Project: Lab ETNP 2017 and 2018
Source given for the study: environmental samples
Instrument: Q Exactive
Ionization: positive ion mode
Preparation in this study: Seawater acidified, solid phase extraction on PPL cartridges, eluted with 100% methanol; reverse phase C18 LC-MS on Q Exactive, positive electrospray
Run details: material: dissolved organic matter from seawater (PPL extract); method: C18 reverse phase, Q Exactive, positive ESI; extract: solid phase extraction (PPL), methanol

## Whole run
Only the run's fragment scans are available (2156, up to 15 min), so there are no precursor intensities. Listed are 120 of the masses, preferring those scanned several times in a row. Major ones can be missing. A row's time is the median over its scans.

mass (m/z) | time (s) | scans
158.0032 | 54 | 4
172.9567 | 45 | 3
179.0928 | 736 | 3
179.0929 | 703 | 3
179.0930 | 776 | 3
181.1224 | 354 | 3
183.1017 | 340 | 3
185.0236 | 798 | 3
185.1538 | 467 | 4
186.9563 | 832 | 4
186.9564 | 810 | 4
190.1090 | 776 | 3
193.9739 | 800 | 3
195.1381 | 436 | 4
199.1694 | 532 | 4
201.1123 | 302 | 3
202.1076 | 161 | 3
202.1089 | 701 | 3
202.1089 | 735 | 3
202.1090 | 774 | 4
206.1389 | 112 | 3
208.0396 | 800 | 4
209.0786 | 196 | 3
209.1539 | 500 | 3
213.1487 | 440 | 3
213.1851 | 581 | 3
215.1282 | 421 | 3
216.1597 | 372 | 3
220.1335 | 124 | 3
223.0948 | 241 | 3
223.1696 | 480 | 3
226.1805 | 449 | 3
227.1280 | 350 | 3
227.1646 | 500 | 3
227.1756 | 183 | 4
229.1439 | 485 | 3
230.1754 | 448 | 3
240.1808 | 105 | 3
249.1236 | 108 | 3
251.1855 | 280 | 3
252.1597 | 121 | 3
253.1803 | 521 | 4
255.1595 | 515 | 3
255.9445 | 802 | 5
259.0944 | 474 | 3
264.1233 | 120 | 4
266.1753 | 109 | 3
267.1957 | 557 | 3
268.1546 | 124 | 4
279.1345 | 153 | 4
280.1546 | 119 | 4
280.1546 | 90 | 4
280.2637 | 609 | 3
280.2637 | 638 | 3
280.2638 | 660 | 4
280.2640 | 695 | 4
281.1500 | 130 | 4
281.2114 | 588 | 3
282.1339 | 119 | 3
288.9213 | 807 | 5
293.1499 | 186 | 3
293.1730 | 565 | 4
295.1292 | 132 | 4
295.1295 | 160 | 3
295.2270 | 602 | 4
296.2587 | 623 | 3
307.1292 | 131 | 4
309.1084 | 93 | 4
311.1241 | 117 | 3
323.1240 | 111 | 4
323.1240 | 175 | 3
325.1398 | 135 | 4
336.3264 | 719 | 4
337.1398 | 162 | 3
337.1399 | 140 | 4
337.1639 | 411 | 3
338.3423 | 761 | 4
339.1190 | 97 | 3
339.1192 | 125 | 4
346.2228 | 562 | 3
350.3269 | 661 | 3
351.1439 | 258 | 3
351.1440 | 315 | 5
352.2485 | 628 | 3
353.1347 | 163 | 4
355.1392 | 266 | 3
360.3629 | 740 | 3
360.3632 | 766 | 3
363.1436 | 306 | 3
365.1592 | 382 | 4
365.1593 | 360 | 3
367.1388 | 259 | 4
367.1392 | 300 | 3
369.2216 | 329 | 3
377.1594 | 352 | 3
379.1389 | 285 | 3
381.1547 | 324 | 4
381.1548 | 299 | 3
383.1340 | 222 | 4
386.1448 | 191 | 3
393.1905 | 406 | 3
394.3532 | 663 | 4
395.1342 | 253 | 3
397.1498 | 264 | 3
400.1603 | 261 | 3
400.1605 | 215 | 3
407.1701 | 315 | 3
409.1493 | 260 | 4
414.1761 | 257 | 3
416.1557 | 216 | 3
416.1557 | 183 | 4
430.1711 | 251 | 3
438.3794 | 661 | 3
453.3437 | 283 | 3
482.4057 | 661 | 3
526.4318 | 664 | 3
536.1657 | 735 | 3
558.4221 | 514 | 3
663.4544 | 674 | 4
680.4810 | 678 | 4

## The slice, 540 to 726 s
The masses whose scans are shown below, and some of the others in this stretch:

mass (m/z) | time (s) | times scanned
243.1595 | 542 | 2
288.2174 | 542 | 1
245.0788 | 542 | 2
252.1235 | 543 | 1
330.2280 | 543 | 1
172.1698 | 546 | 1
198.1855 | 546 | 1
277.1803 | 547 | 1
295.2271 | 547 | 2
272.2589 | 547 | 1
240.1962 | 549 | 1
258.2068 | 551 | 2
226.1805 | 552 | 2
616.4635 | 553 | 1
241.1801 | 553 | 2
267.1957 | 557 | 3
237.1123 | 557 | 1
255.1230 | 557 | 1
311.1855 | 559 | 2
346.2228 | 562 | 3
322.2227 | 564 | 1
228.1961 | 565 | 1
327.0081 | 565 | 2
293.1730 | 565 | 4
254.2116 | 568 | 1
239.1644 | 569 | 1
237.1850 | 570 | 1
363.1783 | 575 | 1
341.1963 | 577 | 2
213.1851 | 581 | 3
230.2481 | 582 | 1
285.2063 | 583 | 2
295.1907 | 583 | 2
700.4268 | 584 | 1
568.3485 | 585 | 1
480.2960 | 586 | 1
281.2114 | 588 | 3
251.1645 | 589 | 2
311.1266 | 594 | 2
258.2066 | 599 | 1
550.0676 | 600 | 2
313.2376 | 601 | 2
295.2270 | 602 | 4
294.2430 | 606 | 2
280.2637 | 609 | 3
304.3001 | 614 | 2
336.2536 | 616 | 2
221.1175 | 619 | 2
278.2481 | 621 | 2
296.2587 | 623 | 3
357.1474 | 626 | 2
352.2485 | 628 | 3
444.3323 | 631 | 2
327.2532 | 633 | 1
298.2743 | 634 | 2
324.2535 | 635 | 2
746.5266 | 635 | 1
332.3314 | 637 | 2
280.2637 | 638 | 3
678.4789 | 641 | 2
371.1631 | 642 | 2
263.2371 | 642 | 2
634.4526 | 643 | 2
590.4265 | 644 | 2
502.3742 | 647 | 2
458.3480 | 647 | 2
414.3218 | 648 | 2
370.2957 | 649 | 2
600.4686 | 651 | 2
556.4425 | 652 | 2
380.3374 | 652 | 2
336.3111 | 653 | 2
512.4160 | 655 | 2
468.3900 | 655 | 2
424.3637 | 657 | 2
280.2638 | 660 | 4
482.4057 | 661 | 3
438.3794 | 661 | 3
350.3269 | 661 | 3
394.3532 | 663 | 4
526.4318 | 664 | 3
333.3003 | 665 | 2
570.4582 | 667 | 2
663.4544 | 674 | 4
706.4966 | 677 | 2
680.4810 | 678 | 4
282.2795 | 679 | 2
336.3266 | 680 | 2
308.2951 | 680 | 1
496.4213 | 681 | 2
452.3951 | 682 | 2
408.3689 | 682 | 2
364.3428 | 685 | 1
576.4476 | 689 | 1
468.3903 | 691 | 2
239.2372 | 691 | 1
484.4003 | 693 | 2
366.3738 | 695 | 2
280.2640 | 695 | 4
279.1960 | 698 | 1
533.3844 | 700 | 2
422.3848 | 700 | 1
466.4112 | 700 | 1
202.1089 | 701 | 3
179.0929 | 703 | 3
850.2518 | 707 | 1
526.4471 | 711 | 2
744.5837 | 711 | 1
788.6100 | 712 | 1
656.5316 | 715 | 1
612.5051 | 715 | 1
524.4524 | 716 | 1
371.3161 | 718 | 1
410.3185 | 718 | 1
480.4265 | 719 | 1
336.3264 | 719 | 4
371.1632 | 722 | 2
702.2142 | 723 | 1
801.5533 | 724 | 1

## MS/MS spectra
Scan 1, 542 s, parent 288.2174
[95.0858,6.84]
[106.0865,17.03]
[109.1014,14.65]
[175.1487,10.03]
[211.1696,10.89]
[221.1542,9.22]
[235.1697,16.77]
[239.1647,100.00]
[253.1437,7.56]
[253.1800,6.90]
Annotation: Composition C15H30NO4+; not identified further. Confidence 1.00.
Assigned peaks:
- 95.0858 C7H11+
- 109.1014 C8H13+
- 175.1487 C13H19+
- 211.1696 C13H23O2+ (loss of C2H7NO2)
- 221.1542 C14H21O2+
- 235.1697 C15H23O2+ (loss of 2 H2O + NH3)
- 239.1647 C14H23O3+
- 253.1800 C15H25O3+ (loss of H2O + NH3)

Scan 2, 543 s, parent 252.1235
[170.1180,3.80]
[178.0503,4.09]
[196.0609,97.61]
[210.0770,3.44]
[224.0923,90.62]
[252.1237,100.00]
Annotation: Composition C13H18NO4+; not identified further. Confidence 1.00. Class: Pyridines and derivatives.
Assigned peaks:
- 178.0503 C9H8NO3+ (loss of C4H10O)
- 196.0609 C9H10NO4+ (loss of C4H8)
- 224.0923 C11H14NO4+ (loss of C2H4)
- 252.1237 C13H18NO4+ precursor

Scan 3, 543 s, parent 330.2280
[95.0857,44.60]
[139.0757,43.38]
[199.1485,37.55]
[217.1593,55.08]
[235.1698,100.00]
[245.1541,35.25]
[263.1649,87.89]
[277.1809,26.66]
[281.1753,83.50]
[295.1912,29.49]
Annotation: Composition C17H32NO5+; not identified further. Confidence 1.00.
Assigned peaks:
- 95.0857 C7H11+
- 139.0757 C8H11O2+
- 199.1485 C15H19+
- 217.1593 C15H21O+
- 235.1698 C15H23O2+
- 245.1541 C16H21O2+
- 263.1649 C16H23O3+
- 277.1809 C17H25O3+ (loss of 2 H2O + NH3)
- 281.1753 C16H25O4+
- 295.1912 C17H27O4+ (loss of H2O + NH3)

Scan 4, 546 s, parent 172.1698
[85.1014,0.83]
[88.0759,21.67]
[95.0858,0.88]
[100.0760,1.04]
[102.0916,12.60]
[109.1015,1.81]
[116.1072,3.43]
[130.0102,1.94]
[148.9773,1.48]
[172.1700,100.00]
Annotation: Ion C10H22NO+, likely [M+H]+ of C10H21NO; structure open. Confidence 0.99.
Ranked candidates for C10H21NO [M+H]+:
- Decanamide, CCCCCCCCCC(N)=O (0.20)
- none of these (0.80)
Assigned peaks:
- 88.0759 C4H10NO+ (loss of C6H12)
- 95.0858 C7H11+
- 100.0760 C5H10NO+ (loss of C5H12)
- 102.0916 C5H12NO+ (loss of C5H10)
- 109.1015 C8H13+
- 116.1072 C6H14NO+ (loss of C4H8)
- 172.1700 C10H22NO+ precursor

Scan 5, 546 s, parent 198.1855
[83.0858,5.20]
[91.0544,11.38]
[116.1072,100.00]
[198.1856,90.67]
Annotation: Ion C12H24NO+, likely [M+H]+ of C12H23NO; structure open. Confidence 0.99.
Ranked candidates for C12H23NO [M+H]+:
- N-cyclohexylhexanamide, CCCCCC(=O)NC1CCCCC1 (0.23)
- none of these (0.77)
Assigned peaks:
- 83.0858 C6H11+
- 91.0544 C7H7+
- 116.1072 C6H14NO+ (loss of C6H10)
- 198.1856 C12H24NO+ precursor

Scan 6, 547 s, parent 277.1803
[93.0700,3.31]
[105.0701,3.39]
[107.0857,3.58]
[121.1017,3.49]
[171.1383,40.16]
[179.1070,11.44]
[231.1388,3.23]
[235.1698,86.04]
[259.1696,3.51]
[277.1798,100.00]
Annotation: Composition C17H25O3+; not identified further. Confidence 1.00.
Assigned peaks:
- 107.0857 C8H11+
- 121.1017 C9H13+
- 171.1383 C10H19O2+
- 179.1070 C11H15O2+ (loss of C6H10O)
- 235.1698 C15H23O2+ (loss of C2H2O)
- 259.1696 C17H23O2+ (loss of H2O)
- 277.1798 C17H25O3+ precursor

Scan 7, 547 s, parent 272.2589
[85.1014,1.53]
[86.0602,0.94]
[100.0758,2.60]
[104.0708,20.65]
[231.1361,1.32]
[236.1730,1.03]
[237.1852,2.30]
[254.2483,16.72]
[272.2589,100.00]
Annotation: Ion C16H34NO2+, likely [M+H]+ of C16H33NO2; structure open. Confidence 0.76.
Assigned peaks:
- 85.1014 C6H13+
- 86.0602 C4H8NO+
- 100.0758 C5H10NO+
- 104.0708 C4H10NO2+
- 254.2483 C16H32NO+ (loss of H2O)
- 272.2589 C16H34NO2+ precursor

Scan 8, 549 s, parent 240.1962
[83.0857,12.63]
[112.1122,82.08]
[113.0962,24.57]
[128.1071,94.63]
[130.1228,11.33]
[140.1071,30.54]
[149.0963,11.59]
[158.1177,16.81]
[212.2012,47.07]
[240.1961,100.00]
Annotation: Composition C14H26NO2+; not identified further. Confidence 0.95.
Assigned peaks:
- 83.0857 C6H11+
- 112.1122 C7H14N+
- 113.0962 C7H13O+
- 128.1071 C7H14NO+
- 130.1228 C7H16NO+
- 140.1071 C8H14NO+
- 158.1177 C8H16NO2+ (loss of C6H10)
- 212.2012 C13H26NO+ (loss of CO)
- 240.1961 C14H26NO2+ precursor

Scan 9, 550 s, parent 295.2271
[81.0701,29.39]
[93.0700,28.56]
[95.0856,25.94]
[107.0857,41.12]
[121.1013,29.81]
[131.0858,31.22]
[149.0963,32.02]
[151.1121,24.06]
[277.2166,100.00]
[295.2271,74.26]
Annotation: Composition C18H31O3+; not identified further. Confidence 1.00.
Assigned peaks:
- 81.0701 C6H9+
- 93.0700 C7H9+
- 95.0856 C7H11+
- 107.0857 C8H11+
- 121.1013 C9H13+
- 131.0858 C10H11+
- 149.0963 C10H13O+
- 151.1121 C10H15O+
- 277.2166 C18H29O2+ (loss of H2O)
- 295.2271 C18H31O3+ precursor

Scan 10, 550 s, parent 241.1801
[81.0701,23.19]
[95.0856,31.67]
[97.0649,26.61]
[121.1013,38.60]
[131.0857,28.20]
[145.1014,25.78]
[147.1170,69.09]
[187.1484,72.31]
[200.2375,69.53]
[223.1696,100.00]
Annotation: Tentatively the lipid FA 14:2;O (C14H24O3, [M+H]+). Confidence 0.51.
Assigned peaks:
- 81.0701 C6H9+
- 95.0856 C7H11+
- 97.0649 C6H9O+
- 121.1013 C9H13+
- 131.0857 C10H11+
- 145.1014 C11H13+
- 147.1170 C11H15+
- 187.1484 C14H19+ (loss of 3 H2O)
- 223.1696 C14H23O2+ (loss of H2O)

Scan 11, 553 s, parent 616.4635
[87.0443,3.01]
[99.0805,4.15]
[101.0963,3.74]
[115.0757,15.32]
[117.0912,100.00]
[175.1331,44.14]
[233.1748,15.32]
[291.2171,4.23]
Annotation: PPG (10), CC(O)COC(C)COC(C)COC(C)COC(C)COC(C)COC(C)COC(C)COC(C)COC(C)CO or a close isomer (C30H62O11, [M+NH4]+). Confidence 0.95. Class: Organooxygen compounds.
Ranked candidates for C30H62O11 [M+NH4]+:
- PPG (10), CC(O)COC(C)COC(C)COC(C)COC(C)COC(C)COC(C)COC(C)COC(C)COC(C)CO (0.48)
- CC(O)COC(C)COC(C)COC(C)COC(C)COCC(C)OCC(C)OCC(C)OCC(C)OCC(C)O (0.10)
- none of these (0.42)
Assigned peaks:
- 99.0805 C6H11O+
- 115.0757 C6H11O2+
- 117.0912 C6H13O2+
- 175.1331 C9H19O3+
- 233.1748 C12H25O4+
- 291.2171 C15H31O5+

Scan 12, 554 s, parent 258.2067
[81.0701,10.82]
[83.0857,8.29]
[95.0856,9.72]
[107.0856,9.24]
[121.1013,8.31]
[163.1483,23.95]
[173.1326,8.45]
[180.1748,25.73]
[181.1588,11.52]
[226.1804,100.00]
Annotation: Elutes with scan 10, and the two masses fit one molecule, C14H24O3, as [M+H]+ there and [M+NH4]+ here. The ion is then C14H28NO3+.
Assigned peaks:
- 81.0701 C6H9+
- 83.0857 C6H11+
- 95.0856 C7H11+
- 107.0856 C8H11+
- 121.1013 C9H13+
- 163.1483 C12H19+
- 173.1326 C13H17+
- 180.1748 C12H22N+ (loss of C2H6O3)
- 181.1588 C12H21O+ (loss of C2H7NO2)
- 226.1804 C13H24NO2+ (loss of CH4O)

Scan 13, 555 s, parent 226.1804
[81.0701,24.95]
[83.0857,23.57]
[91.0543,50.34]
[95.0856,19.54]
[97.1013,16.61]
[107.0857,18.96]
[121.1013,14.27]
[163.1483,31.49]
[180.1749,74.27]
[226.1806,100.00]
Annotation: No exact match. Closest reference: Brassylic acid, O=C(O)CCCCCCCCCCCC(=O)O ([M+H-H2O]+ 227.1642), shifted by -0.9840 (+HN -O). (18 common, 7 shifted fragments) Ion formula C13H24NO2+. The link is tentative.
Assigned peaks:
- 81.0701 C6H9+
- 83.0857 C6H11+
- 91.0543 C7H7+
- 95.0856 C7H11+
- 97.1013 C7H13+
- 107.0857 C8H11+
- 121.1013 C9H13+
- 163.1483 C12H19+ (loss of CH5NO2)
- 180.1749 C12H22N+ (loss of CH2O2)
- 226.1806 C13H24NO2+ precursor

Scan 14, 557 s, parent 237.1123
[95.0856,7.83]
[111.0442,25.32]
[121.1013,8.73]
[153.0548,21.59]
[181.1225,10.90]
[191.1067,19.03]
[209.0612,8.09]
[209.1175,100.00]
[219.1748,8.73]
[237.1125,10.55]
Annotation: Composition C13H17O4+; not identified further. Confidence 0.99.
Assigned peaks:
- 95.0856 C7H11+
- 111.0442 C6H7O2+
- 121.1013 C9H13+
- 153.0548 C8H9O3+ (loss of C5H8O)
- 181.1225 C11H17O2+ (loss of C2O2)
- 191.1067 C12H15O2+ (loss of CH2O2)
- 209.1175 C12H17O3+ (loss of CO)
- 237.1125 C13H17O4+ precursor

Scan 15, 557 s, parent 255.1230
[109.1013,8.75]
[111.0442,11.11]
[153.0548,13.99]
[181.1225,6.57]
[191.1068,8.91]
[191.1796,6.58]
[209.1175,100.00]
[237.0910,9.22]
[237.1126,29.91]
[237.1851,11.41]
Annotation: Ion C13H19O5+, likely [M+H]+ of C13H18O5; structure open. Confidence 0.99.
Assigned peaks:
- 109.1013 C8H13+
- 111.0442 C6H7O2+
- 153.0548 C8H9O3+
- 181.1225 C11H17O2+ (loss of C2H2O3)
- 191.1068 C12H15O2+ (loss of CH2O2 + H2O)
- 209.1175 C12H17O3+ (loss of CH2O2)
- 237.1126 C13H17O4+ (loss of H2O)

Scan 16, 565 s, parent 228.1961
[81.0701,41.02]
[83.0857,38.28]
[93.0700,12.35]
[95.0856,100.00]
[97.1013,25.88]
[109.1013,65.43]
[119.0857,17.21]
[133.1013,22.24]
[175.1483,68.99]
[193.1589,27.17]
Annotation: Composition C13H26NO2+; not identified further. Confidence 1.00. Class: Fatty Acyls.
Assigned peaks:
- 81.0701 C6H9+
- 83.0857 C6H11+
- 93.0700 C7H9+
- 95.0856 C7H11+
- 97.1013 C7H13+
- 109.1013 C8H13+
- 119.0857 C9H11+
- 133.1013 C10H13+
- 175.1483 C13H19+ (loss of 2 H2O + NH3)
- 193.1589 C13H21O+ (loss of H2O + NH3)

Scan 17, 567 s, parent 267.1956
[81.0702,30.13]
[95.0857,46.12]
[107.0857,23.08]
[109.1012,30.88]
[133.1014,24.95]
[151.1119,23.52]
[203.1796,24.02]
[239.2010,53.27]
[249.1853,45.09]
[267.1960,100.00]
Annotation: Composition C16H27O3+; not identified further. Confidence 0.99.
Assigned peaks:
- 81.0702 C6H9+
- 95.0857 C7H11+
- 107.0857 C8H11+
- 109.1012 C8H13+
- 133.1014 C10H13+
- 151.1119 C10H15O+
- 203.1796 C15H23+ (loss of CH2O2 + H2O)
- 239.2010 C15H27O2+ (loss of CO)
- 249.1853 C16H25O2+ (loss of H2O)
- 267.1960 C16H27O3+ precursor

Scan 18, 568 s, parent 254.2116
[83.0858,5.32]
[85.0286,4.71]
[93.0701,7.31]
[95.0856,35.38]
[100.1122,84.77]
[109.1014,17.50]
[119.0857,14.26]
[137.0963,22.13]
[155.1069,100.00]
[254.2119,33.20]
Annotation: Composition C15H28NO2+; not identified further. Confidence 0.99.
Assigned peaks:
- 83.0858 C6H11+
- 85.0286 C4H5O2+
- 93.0701 C7H9+
- 95.0856 C7H11+
- 100.1122 C6H14N+
- 109.1014 C8H13+
- 119.0857 C9H11+
- 137.0963 C9H13O+
- 155.1069 C9H15O2+ (loss of C6H13N)
- 254.2119 C15H28NO2+ precursor

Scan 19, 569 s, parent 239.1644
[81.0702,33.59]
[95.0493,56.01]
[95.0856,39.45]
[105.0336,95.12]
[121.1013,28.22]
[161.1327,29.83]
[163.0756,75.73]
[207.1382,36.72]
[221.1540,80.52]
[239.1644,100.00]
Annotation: Ion C14H23O3+, likely [M+H]+ of C14H22O3; structure open. Confidence 0.74.
Assigned peaks:
- 81.0702 C6H9+
- 95.0493 C6H7O+
- 95.0856 C7H11+
- 105.0336 C7H5O+
- 121.1013 C9H13+
- 161.1327 C12H17+ (loss of C2H6O3)
- 207.1382 C13H19O2+ (loss of CH4O)
- 221.1540 C14H21O2+ (loss of H2O)
- 239.1644 C14H23O3+ precursor

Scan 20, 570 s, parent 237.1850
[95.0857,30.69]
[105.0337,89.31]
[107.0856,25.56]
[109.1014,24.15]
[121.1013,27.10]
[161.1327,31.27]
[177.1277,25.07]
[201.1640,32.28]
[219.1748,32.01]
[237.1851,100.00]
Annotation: Composition C15H25O2+; not identified further. Confidence 1.00.
Assigned peaks:
- 95.0857 C7H11+
- 105.0337 C7H5O+
- 107.0856 C8H11+
- 109.1014 C8H13+
- 121.1013 C9H13+
- 161.1327 C12H17+ (loss of C3H8O2)
- 177.1277 C12H17O+ (loss of C3H8O)
- 201.1640 C15H21+ (loss of 2 H2O)
- 219.1748 C15H23O+ (loss of H2O)
- 237.1851 C15H25O2+ precursor

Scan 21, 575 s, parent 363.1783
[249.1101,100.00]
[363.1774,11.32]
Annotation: Composition C18H28NaO6+; not identified further. Confidence 0.94.
Assigned peaks:
- 249.1101 C12H18NaO4+
- 363.1774 C18H28NaO6+ precursor

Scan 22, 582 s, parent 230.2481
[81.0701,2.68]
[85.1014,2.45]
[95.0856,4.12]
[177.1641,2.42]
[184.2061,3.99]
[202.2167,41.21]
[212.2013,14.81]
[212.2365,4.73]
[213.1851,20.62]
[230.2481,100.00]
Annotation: Ion C14H32NO+, likely [M+H]+ of C14H31NO; structure open. Confidence 0.92.
Assigned peaks:
- 81.0701 C6H9+
- 85.1014 C6H13+
- 95.0856 C7H11+
- 184.2061 C12H26N+ (loss of C2H6O)
- 202.2167 C12H28NO+ (loss of C2H4)
- 230.2481 C14H32NO+ precursor

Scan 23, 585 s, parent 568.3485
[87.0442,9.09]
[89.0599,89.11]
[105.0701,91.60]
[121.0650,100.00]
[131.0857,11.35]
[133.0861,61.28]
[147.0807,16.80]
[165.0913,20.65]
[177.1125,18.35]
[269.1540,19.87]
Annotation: Composition C30H50NO9+; not identified further. Confidence 0.92.
Assigned peaks:
- 87.0442 C4H7O2+
- 89.0599 C4H9O2+
- 105.0701 C8H9+
- 121.0650 C8H9O+
- 131.0857 C10H11+
- 133.0861 C6H13O3+
- 147.0807 C10H11O+
- 165.0913 C10H13O2+
- 177.1125 C8H17O4+
- 269.1540 C18H21O2+

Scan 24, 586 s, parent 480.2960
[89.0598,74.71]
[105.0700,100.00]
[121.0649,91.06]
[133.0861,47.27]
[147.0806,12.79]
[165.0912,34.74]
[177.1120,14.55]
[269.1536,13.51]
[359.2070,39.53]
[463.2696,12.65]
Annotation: Composition C26H42NO7+; not identified further. Confidence 0.93.
Assigned peaks:
- 105.0700 C8H9+
- 121.0649 C8H9O+
- 147.0806 C10H11O+
- 165.0912 C10H13O2+
- 359.2070 C18H31O7+
- 463.2696 C26H39O7+ (loss of NH3)

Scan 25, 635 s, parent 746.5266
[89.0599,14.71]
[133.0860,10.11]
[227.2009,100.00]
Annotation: Ion C36H76NO14+, likely [M+NH4]+ of C36H72O14; structure open. Confidence 0.96. Class: Fatty Acyls.
Ranked candidates for C36H72O14 [M+NH4]+:
- CCCCCCCCCCCC(=O)OCCOCCOCCOCCOCCOCCOCCOCCOCCOCCOCCOCCO (0.55)
- none of these (0.45)
Assigned peaks:
- 89.0599 C4H9O2+
- 133.0860 C6H13O3+
- 227.2009 C14H27O2+

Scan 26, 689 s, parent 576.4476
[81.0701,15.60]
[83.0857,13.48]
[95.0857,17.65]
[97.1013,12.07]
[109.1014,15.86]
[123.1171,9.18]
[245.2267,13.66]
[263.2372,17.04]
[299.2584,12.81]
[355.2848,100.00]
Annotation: Ion C31H62NO8+, likely [M+NH4]+ of C31H58O8; structure open. Confidence 0.99.
Assigned peaks:
- 81.0701 C6H9+
- 83.0857 C6H11+
- 95.0857 C7H11+
- 97.1013 C7H13+
- 109.1014 C8H13+
- 123.1171 C9H15+
- 245.2267 C18H29+
- 263.2372 C18H31O+
- 299.2584 C18H35O3+
- 355.2848 C21H39O4+

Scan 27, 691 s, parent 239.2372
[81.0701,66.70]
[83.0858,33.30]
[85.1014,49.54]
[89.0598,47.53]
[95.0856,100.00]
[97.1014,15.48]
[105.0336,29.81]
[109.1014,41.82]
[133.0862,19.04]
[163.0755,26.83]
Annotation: Composition C16H31O+; not identified further. Confidence 1.00. Class: Fatty Acyls.
Assigned peaks:
- 81.0701 C6H9+
- 83.0858 C6H11+
- 85.1014 C6H13+
- 95.0856 C7H11+
- 97.1014 C7H13+
- 109.1014 C8H13+

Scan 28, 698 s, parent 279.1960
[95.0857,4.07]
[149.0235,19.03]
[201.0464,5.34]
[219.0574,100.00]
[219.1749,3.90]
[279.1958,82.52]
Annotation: Best ion formula, uncertain: C17H27O3+.

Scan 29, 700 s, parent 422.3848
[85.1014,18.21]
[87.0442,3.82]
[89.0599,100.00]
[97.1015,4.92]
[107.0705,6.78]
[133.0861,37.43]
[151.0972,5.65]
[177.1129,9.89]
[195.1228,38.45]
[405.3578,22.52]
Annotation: [M+NH4]+ of C23H48O5; a weak lead is 2-[2-[2-(2-pentadecoxyethoxy)ethoxy]ethoxy]ethanol, CCCCCCCCCCCCCCCOCCOCCOCCOCCO or something close to it. Confidence 0.52. Class: Organooxygen compounds.
Assigned peaks:
- 85.1014 C6H13+
- 97.1015 C7H13+
- 107.0705 C4H11O3+
- 151.0972 C6H15O4+
- 195.1228 C8H19O5+
- 405.3578 C23H49O5+ (loss of NH3)

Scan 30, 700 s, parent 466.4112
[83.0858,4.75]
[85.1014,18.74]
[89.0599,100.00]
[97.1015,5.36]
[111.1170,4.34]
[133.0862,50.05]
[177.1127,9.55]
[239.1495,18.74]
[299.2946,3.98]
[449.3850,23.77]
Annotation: [M+NH4]+ of C25H52O6; a weak lead is CCCCCCCCCCCCCCCOCCOCCOCCOCCOCCO or something close to it. Confidence 0.53. Class: Organooxygen compounds.
Assigned peaks:
- 83.0858 C6H11+
- 85.1014 C6H13+
- 97.1015 C7H13+
- 111.1170 C8H15+
- 239.1495 C10H23O6+
- 449.3850 C25H53O6+ (loss of NH3)

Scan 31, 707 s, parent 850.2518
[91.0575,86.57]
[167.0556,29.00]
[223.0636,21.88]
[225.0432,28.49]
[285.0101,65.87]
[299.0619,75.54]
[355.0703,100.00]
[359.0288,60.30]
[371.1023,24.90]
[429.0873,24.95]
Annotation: Likely siloxane background ion. Confidence 0.95.

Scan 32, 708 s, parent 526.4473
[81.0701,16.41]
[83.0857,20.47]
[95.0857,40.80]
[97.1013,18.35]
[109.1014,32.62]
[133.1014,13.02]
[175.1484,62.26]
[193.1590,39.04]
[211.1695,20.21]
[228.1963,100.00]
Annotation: Composition C31H60NO5+; not identified further. Confidence 0.97. Class: Carboxylic acids and derivatives. This scan alone may not settle the call.
Assigned peaks:
- 81.0701 C6H9+
- 83.0857 C6H11+
- 95.0857 C7H11+
- 97.1013 C7H13+
- 109.1014 C8H13+
- 133.1014 C10H13+
- 175.1484 C13H19+
- 193.1590 C13H21O+
- 211.1695 C13H23O2+
- 228.1963 C13H26NO2+

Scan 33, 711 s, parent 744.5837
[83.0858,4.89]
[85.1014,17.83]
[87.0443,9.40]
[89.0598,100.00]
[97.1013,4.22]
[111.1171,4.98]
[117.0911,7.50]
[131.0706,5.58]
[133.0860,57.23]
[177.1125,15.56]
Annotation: [M+NH4]+ of C38H78O12; a weak lead is CCCCCCCCCCCCCCCCOCCOCCOCCOCCOCCOCCOCCOCCOCCOCCOCCO or something close to it. Confidence 0.63. Class: Organooxygen compounds.
Assigned peaks:
- 83.0858 C6H11+
- 85.1014 C6H13+
- 87.0443 C4H7O2+
- 89.0598 C4H9O2+
- 97.1013 C7H13+
- 111.1171 C8H15+
- 117.0911 C6H13O2+
- 131.0706 C6H11O3+
- 133.0860 C6H13O3+
- 177.1125 C8H17O4+

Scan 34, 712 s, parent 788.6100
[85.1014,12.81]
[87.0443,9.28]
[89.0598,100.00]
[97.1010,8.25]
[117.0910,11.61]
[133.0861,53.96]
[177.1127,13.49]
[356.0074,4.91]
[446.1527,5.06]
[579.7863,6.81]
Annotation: [M+NH4]+ of C40H82O13; a weak lead is CCCCCCCCCCCCCCCCOCCOCCOCCOCCOCCOCCOCCOCCOCCOCCOCCOCCO or something close to it. Confidence 0.52. Class: Organooxygen compounds.
Ranked candidates for C40H82O13 [M+NH4]+:
- CCCCCCCCCCCCCCCCOCCOCCOCCOCCOCCOCCOCCOCCOCCOCCOCCOCCO (0.38)
- CCCCCCCCC(CCCCCC)COCCOCCOCCOCCOCCOCCOCCOCCOCCOCCOCCOCCO (0.05)
- CCCCCCCCCCCCC(CC)COCCOCCOCCOCCOCCOCCOCCOCCOCCOCCOCCOCCO (0.04)
- none of these (0.53)
Assigned peaks:
- 85.1014 C6H13+
- 87.0443 C4H7O2+
- 89.0598 C4H9O2+
- 97.1010 C7H13+
- 117.0910 C6H13O2+
- 133.0861 C6H13O3+
- 177.1127 C8H17O4+

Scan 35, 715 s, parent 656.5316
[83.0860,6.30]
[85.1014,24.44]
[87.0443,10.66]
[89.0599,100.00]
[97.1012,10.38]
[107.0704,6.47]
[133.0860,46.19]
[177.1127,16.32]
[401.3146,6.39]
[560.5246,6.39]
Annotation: [M+NH4]+ of C34H70O10; a weak lead is CCCCCCCCCCCCCCCCOCCOCCOCCOCCOCCOCCOCCOCCOCCO or something close to it. Confidence 0.64. Class: Organooxygen compounds.
Assigned peaks:
- 83.0860 C6H11+
- 85.1014 C6H13+
- 87.0443 C4H7O2+
- 97.1012 C7H13+
- 107.0704 C4H11O3+
- 560.5246 C33H70NO5+ (loss of CH4O5)

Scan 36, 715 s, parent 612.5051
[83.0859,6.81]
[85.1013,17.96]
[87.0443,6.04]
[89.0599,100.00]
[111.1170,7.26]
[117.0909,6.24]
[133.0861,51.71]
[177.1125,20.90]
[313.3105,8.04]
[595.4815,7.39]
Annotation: [M+NH4]+ of C32H66O9; a weak lead is CCCCCCCCCCCCCCCCOCCOCCOCCOCCOCCOCCOCCOCCO or something close to it. Confidence 0.54. Class: Organooxygen compounds.
Assigned peaks:
- 83.0859 C6H11+
- 85.1013 C6H13+
- 87.0443 C4H7O2+
- 111.1170 C8H15+
- 117.0909 C6H13O2+
- 313.3105 C20H41O2+

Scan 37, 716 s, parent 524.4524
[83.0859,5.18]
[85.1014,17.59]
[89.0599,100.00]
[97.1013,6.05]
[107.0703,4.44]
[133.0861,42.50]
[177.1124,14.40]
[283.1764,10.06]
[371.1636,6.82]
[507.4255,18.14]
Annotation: [M+NH4]+ of C28H58O7; a weak lead is CCCCCCCCCCCCCCCCOCCOCCOCCOCCOCCOCCO or something close to it. Confidence 0.57. Class: Organooxygen compounds.
Assigned peaks:
- 83.0859 C6H11+
- 85.1014 C6H13+
- 97.1013 C7H13+
- 107.0703 C4H11O3+
- 283.1764 C12H27O7+
- 507.4255 C28H59O7+ (loss of NH3)

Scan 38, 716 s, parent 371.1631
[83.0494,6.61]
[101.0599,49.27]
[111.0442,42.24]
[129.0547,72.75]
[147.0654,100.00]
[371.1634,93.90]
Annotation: Likely siloxane background ion. This scan alone may not settle the call. Confidence 0.93.

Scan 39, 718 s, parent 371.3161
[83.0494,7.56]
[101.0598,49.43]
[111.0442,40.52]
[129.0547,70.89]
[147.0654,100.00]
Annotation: Likely Di(2-ethylhexyl) adipate, CCCCC(CC)COC(=O)CCCCC(=O)OCC(CC)CCCC (C22H42O4, [M+H]+). Confidence 0.71. Class: Fatty Acyls.
Ranked candidates for C22H42O4 [M+H]+:
- Di(2-ethylhexyl) adipate, CCCCC(CC)COC(=O)CCCCC(=O)OCC(CC)CCCC (0.71)
- bis(2,2,4-trimethylpentyl) hexanedioate, CC(C)CC(C)(C)COC(=O)CCCCC(=O)OCC(C)(C)CC(C)C (0.05)
- Dioctyl adipate, CCCCCCCCOC(=O)CCCCC(=O)OCCCCCCCC (0.04)
- none of these (0.20)
Assigned peaks:
- 83.0494 C5H7O+
- 101.0598 C5H9O2+
- 111.0442 C6H7O2+
- 129.0547 C6H9O3+
- 147.0654 C6H11O4+

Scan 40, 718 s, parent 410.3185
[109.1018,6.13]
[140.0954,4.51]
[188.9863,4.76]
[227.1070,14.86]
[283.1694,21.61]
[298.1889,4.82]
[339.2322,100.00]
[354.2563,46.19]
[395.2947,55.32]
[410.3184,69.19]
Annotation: Mass differences fit C4H8 to 354.2563. By mass alone: 109.1018 C8H13+. Candidate ion formulas, none certain: C24H45NO2P+, score 0.08. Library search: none.

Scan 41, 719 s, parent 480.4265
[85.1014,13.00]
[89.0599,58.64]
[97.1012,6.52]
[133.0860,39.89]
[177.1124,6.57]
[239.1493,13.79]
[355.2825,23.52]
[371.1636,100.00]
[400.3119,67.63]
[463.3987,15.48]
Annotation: Composition C26H58NO6+; not identified further. Much of the strong signal is not assigned to this ion.

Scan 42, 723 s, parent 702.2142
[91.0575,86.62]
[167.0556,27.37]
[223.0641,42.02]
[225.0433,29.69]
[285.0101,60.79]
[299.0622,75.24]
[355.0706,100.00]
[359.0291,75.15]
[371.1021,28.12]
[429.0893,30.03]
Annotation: Likely siloxane background ion. Confidence 0.95.

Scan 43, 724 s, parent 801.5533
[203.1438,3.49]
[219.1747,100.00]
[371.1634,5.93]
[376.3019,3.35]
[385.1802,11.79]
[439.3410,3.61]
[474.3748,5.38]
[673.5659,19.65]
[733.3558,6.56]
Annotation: Likely Irganox 3114, CC(C)(C)c1cc(Cn2c(=O)n(Cc3cc(C(C)(C)C)c(O)c(C(C)(C)C)c3)c(=O)n(Cc3cc(C(C)(C)C)c(O)c(C(C)(C)C)c3)c2=O)cc(C(C)(C)C)c1O (C48H69N3O6, [M+NH4]+). Confidence 0.72. Class: Benzene and substituted derivatives.
Ranked candidates for C48H69N3O6 [M+NH4]+:
- Irganox 3114, CC(C)(C)c1cc(Cn2c(=O)n(Cc3cc(C(C)(C)C)c(O)c(C(C)(C)C)c3)c(=O)n(Cc3cc(C(C)(C)C)c(O)c(C(C)(C)C)c3)c2=O)cc(C(C)(C)C)c1O (0.72)
- none of these (0.28)
Assigned peaks:
- 219.1747 C15H23O+ (piece *Cc1cc(C(C)(C)C)c(O)c(C(C)(C)C)c1)
- 385.1802 C26H25O3+
- 474.3748 C33H48NO+
- 673.5659 C45H73N2O2+

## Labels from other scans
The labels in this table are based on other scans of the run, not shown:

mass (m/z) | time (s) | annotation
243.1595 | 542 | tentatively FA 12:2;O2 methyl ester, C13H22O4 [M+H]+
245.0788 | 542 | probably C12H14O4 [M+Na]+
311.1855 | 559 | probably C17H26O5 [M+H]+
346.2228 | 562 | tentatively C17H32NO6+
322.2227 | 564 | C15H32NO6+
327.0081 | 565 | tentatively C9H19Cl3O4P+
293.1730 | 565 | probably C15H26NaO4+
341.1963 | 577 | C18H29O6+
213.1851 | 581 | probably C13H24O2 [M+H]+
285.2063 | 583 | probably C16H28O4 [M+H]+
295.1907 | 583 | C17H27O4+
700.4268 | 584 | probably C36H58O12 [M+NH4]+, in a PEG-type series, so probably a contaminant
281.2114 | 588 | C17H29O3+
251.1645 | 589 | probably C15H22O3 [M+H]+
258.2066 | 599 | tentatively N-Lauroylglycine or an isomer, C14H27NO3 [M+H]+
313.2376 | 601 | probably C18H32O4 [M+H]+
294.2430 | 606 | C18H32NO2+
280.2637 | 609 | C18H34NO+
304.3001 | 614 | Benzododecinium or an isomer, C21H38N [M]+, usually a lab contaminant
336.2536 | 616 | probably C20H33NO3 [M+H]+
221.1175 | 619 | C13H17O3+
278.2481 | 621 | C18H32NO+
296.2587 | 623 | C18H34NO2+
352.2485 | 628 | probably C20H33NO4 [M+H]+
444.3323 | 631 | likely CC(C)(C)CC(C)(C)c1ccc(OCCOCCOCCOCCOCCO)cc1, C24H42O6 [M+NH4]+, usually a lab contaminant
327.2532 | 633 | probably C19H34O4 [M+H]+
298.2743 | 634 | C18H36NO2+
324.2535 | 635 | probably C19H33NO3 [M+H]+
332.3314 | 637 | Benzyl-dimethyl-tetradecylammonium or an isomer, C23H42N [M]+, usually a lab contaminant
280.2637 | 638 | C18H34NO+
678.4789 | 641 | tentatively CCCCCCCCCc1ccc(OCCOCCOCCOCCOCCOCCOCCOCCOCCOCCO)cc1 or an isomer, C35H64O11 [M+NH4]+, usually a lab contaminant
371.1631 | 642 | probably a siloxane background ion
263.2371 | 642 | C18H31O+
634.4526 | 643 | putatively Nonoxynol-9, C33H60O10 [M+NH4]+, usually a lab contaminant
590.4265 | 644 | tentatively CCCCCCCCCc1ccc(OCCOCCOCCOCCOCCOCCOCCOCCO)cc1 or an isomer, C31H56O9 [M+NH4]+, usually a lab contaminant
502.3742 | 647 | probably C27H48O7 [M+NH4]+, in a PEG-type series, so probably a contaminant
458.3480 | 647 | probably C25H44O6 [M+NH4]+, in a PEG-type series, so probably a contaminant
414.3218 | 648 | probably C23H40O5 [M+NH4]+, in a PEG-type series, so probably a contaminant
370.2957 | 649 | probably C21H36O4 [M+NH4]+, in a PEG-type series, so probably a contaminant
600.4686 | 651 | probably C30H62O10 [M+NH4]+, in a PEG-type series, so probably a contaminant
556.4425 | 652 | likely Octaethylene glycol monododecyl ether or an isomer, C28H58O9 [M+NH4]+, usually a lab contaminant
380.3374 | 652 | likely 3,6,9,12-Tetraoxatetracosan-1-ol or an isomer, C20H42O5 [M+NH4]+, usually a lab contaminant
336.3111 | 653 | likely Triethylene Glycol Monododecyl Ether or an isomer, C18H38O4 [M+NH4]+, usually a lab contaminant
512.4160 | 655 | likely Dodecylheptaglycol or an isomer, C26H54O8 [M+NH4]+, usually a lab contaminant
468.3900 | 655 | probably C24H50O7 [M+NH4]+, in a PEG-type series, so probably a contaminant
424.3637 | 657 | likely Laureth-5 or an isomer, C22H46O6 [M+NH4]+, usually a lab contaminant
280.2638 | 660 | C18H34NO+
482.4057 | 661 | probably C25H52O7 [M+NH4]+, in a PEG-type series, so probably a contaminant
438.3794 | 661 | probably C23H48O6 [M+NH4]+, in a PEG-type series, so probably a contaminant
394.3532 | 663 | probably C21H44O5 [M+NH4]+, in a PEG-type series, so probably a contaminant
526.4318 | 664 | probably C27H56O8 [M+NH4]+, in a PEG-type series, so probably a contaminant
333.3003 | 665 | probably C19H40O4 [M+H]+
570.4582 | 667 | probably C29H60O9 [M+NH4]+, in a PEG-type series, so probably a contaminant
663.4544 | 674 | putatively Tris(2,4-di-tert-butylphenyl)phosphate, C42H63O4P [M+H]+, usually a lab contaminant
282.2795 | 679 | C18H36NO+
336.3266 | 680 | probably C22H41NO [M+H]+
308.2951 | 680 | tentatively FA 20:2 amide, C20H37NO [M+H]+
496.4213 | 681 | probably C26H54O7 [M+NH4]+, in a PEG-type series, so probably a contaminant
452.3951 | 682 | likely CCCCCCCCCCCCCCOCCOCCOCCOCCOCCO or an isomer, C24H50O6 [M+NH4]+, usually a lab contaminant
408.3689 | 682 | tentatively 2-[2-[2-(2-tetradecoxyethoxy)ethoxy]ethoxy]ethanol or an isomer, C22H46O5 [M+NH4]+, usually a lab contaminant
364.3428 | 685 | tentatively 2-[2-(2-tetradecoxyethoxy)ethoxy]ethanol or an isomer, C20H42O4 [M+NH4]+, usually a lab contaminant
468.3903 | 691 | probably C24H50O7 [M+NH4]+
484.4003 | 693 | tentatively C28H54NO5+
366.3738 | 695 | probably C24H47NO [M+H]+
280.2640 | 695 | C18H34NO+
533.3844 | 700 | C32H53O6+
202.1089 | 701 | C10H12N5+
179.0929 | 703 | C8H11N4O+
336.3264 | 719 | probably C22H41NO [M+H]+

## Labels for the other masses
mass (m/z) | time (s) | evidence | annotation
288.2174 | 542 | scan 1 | C15H30NO4+
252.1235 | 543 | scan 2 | C13H18NO4+
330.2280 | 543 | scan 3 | C17H32NO5+
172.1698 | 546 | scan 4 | probably C10H21NO [M+H]+
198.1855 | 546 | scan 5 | probably C12H23NO [M+H]+
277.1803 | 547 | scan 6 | C17H25O3+
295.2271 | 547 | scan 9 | C18H31O3+
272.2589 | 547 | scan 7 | probably C16H33NO2 [M+H]+
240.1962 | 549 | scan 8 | C14H26NO2+
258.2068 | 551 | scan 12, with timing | probably [M+NH4]+ of the molecule that gives 241.1801 (tentatively FA 14:2;O)
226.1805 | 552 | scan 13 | C13H24NO2+
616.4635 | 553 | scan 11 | PPG (10) or an isomer, C30H62O11 [M+NH4]+, usually a lab contaminant
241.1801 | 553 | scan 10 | tentatively FA 14:2;O, C14H24O3 [M+H]+
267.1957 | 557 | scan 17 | C16H27O3+
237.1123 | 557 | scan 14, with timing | probably [M+H-H2O]+ of the molecule that gives 255.1230 (C13H18O5)
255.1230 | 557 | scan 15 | probably C13H18O5 [M+H]+
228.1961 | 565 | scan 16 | C13H26NO2+
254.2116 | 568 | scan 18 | C15H28NO2+
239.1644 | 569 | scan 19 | probably C14H22O3 [M+H]+
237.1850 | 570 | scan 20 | C15H25O2+
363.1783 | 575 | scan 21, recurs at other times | C18H28NaO6+ (perhaps background, or a peak's tail)
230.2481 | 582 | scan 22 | probably C14H31NO [M+H]+
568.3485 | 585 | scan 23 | C30H50NO9+, in a PEG-type series, so probably a contaminant
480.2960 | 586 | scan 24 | C26H42NO7+, in a PEG-type series, so probably a contaminant
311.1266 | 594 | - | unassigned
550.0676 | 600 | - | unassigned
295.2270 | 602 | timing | probably [M+H-H2O]+ of the molecule that gives 313.2376 (C18H32O4)
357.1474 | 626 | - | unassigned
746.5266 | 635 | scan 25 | probably C36H72O14 [M+NH4]+
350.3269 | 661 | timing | probably [M+NH4]+ of the molecule that gives 333.3003 (C19H40O4)
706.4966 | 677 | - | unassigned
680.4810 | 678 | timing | probably [M+NH4]+ of the molecule that gives 663.4544 (putatively Tris(2,4-di-tert-butylphenyl)phosphate), usually a lab contaminant
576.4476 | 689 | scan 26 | probably C31H58O8 [M+NH4]+
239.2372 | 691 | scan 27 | C16H31O+
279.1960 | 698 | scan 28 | tentatively C17H27O3+
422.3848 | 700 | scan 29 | tentatively 2-[2-[2-(2-pentadecoxyethoxy)ethoxy]ethoxy]ethanol or an isomer, C23H48O5 [M+NH4]+, usually a lab contaminant
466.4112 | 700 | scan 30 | tentatively CCCCCCCCCCCCCCCOCCOCCOCCOCCOCCO or an isomer, C25H52O6 [M+NH4]+, usually a lab contaminant
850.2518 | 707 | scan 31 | probably a siloxane background ion
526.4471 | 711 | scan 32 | probably C31H60NO5+
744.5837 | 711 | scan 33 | tentatively CCCCCCCCCCCCCCCCOCCOCCOCCOCCOCCOCCOCCOCCOCCOCCOCCO or an isomer, C38H78O12 [M+NH4]+, usually a lab contaminant
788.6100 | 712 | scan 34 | tentatively CCCCCCCCCCCCCCCCOCCOCCOCCOCCOCCOCCOCCOCCOCCOCCOCCOCCO or an isomer, C40H82O13 [M+NH4]+, usually a lab contaminant
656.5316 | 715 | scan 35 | tentatively CCCCCCCCCCCCCCCCOCCOCCOCCOCCOCCOCCOCCOCCOCCO or an isomer, C34H70O10 [M+NH4]+, usually a lab contaminant
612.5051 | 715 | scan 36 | tentatively CCCCCCCCCCCCCCCCOCCOCCOCCOCCOCCOCCOCCOCCO or an isomer, C32H66O9 [M+NH4]+, usually a lab contaminant
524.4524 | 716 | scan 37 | tentatively CCCCCCCCCCCCCCCCOCCOCCOCCOCCOCCOCCO or an isomer, C28H58O7 [M+NH4]+, usually a lab contaminant
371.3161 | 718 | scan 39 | likely Di(2-ethylhexyl) adipate, C22H42O4 [M+H]+, usually a lab contaminant
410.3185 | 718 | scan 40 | unassigned
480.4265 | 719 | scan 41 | probably C26H58NO6+ (the spectrum may be mixed)
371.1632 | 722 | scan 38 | probably a siloxane background ion
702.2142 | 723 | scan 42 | probably a siloxane background ion
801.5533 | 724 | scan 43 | likely Irganox 3114, C48H69N3O6 [M+NH4]+, usually a lab contaminant

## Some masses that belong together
- At 553 s, 2 masses probably come from one molecule, tentatively FA 14:2;O (C14H24O3): 241.1801 [M+H]+ and 258.2068 [M+NH4]+.
- At 557 s, 2 masses probably come from one molecule, C13H18O5: 255.1230 [M+H]+ and 237.1123 [M+H-H2O]+.
- At 601 s, 2 masses probably come from one molecule, C18H32O4: 313.2376 [M+H]+ and 295.2270 [M+H-H2O]+.
- At 665 s, 2 masses probably come from one molecule, C19H40O4: 333.3003 [M+H]+ and 350.3269 [M+NH4]+.
- At 674 s, 2 masses probably come from one molecule, putatively Tris(2,4-di-tert-butylphenyl)phosphate (C42H63O4P), usually a lab contaminant: 663.4544 [M+H]+ and 680.4810 [M+NH4]+.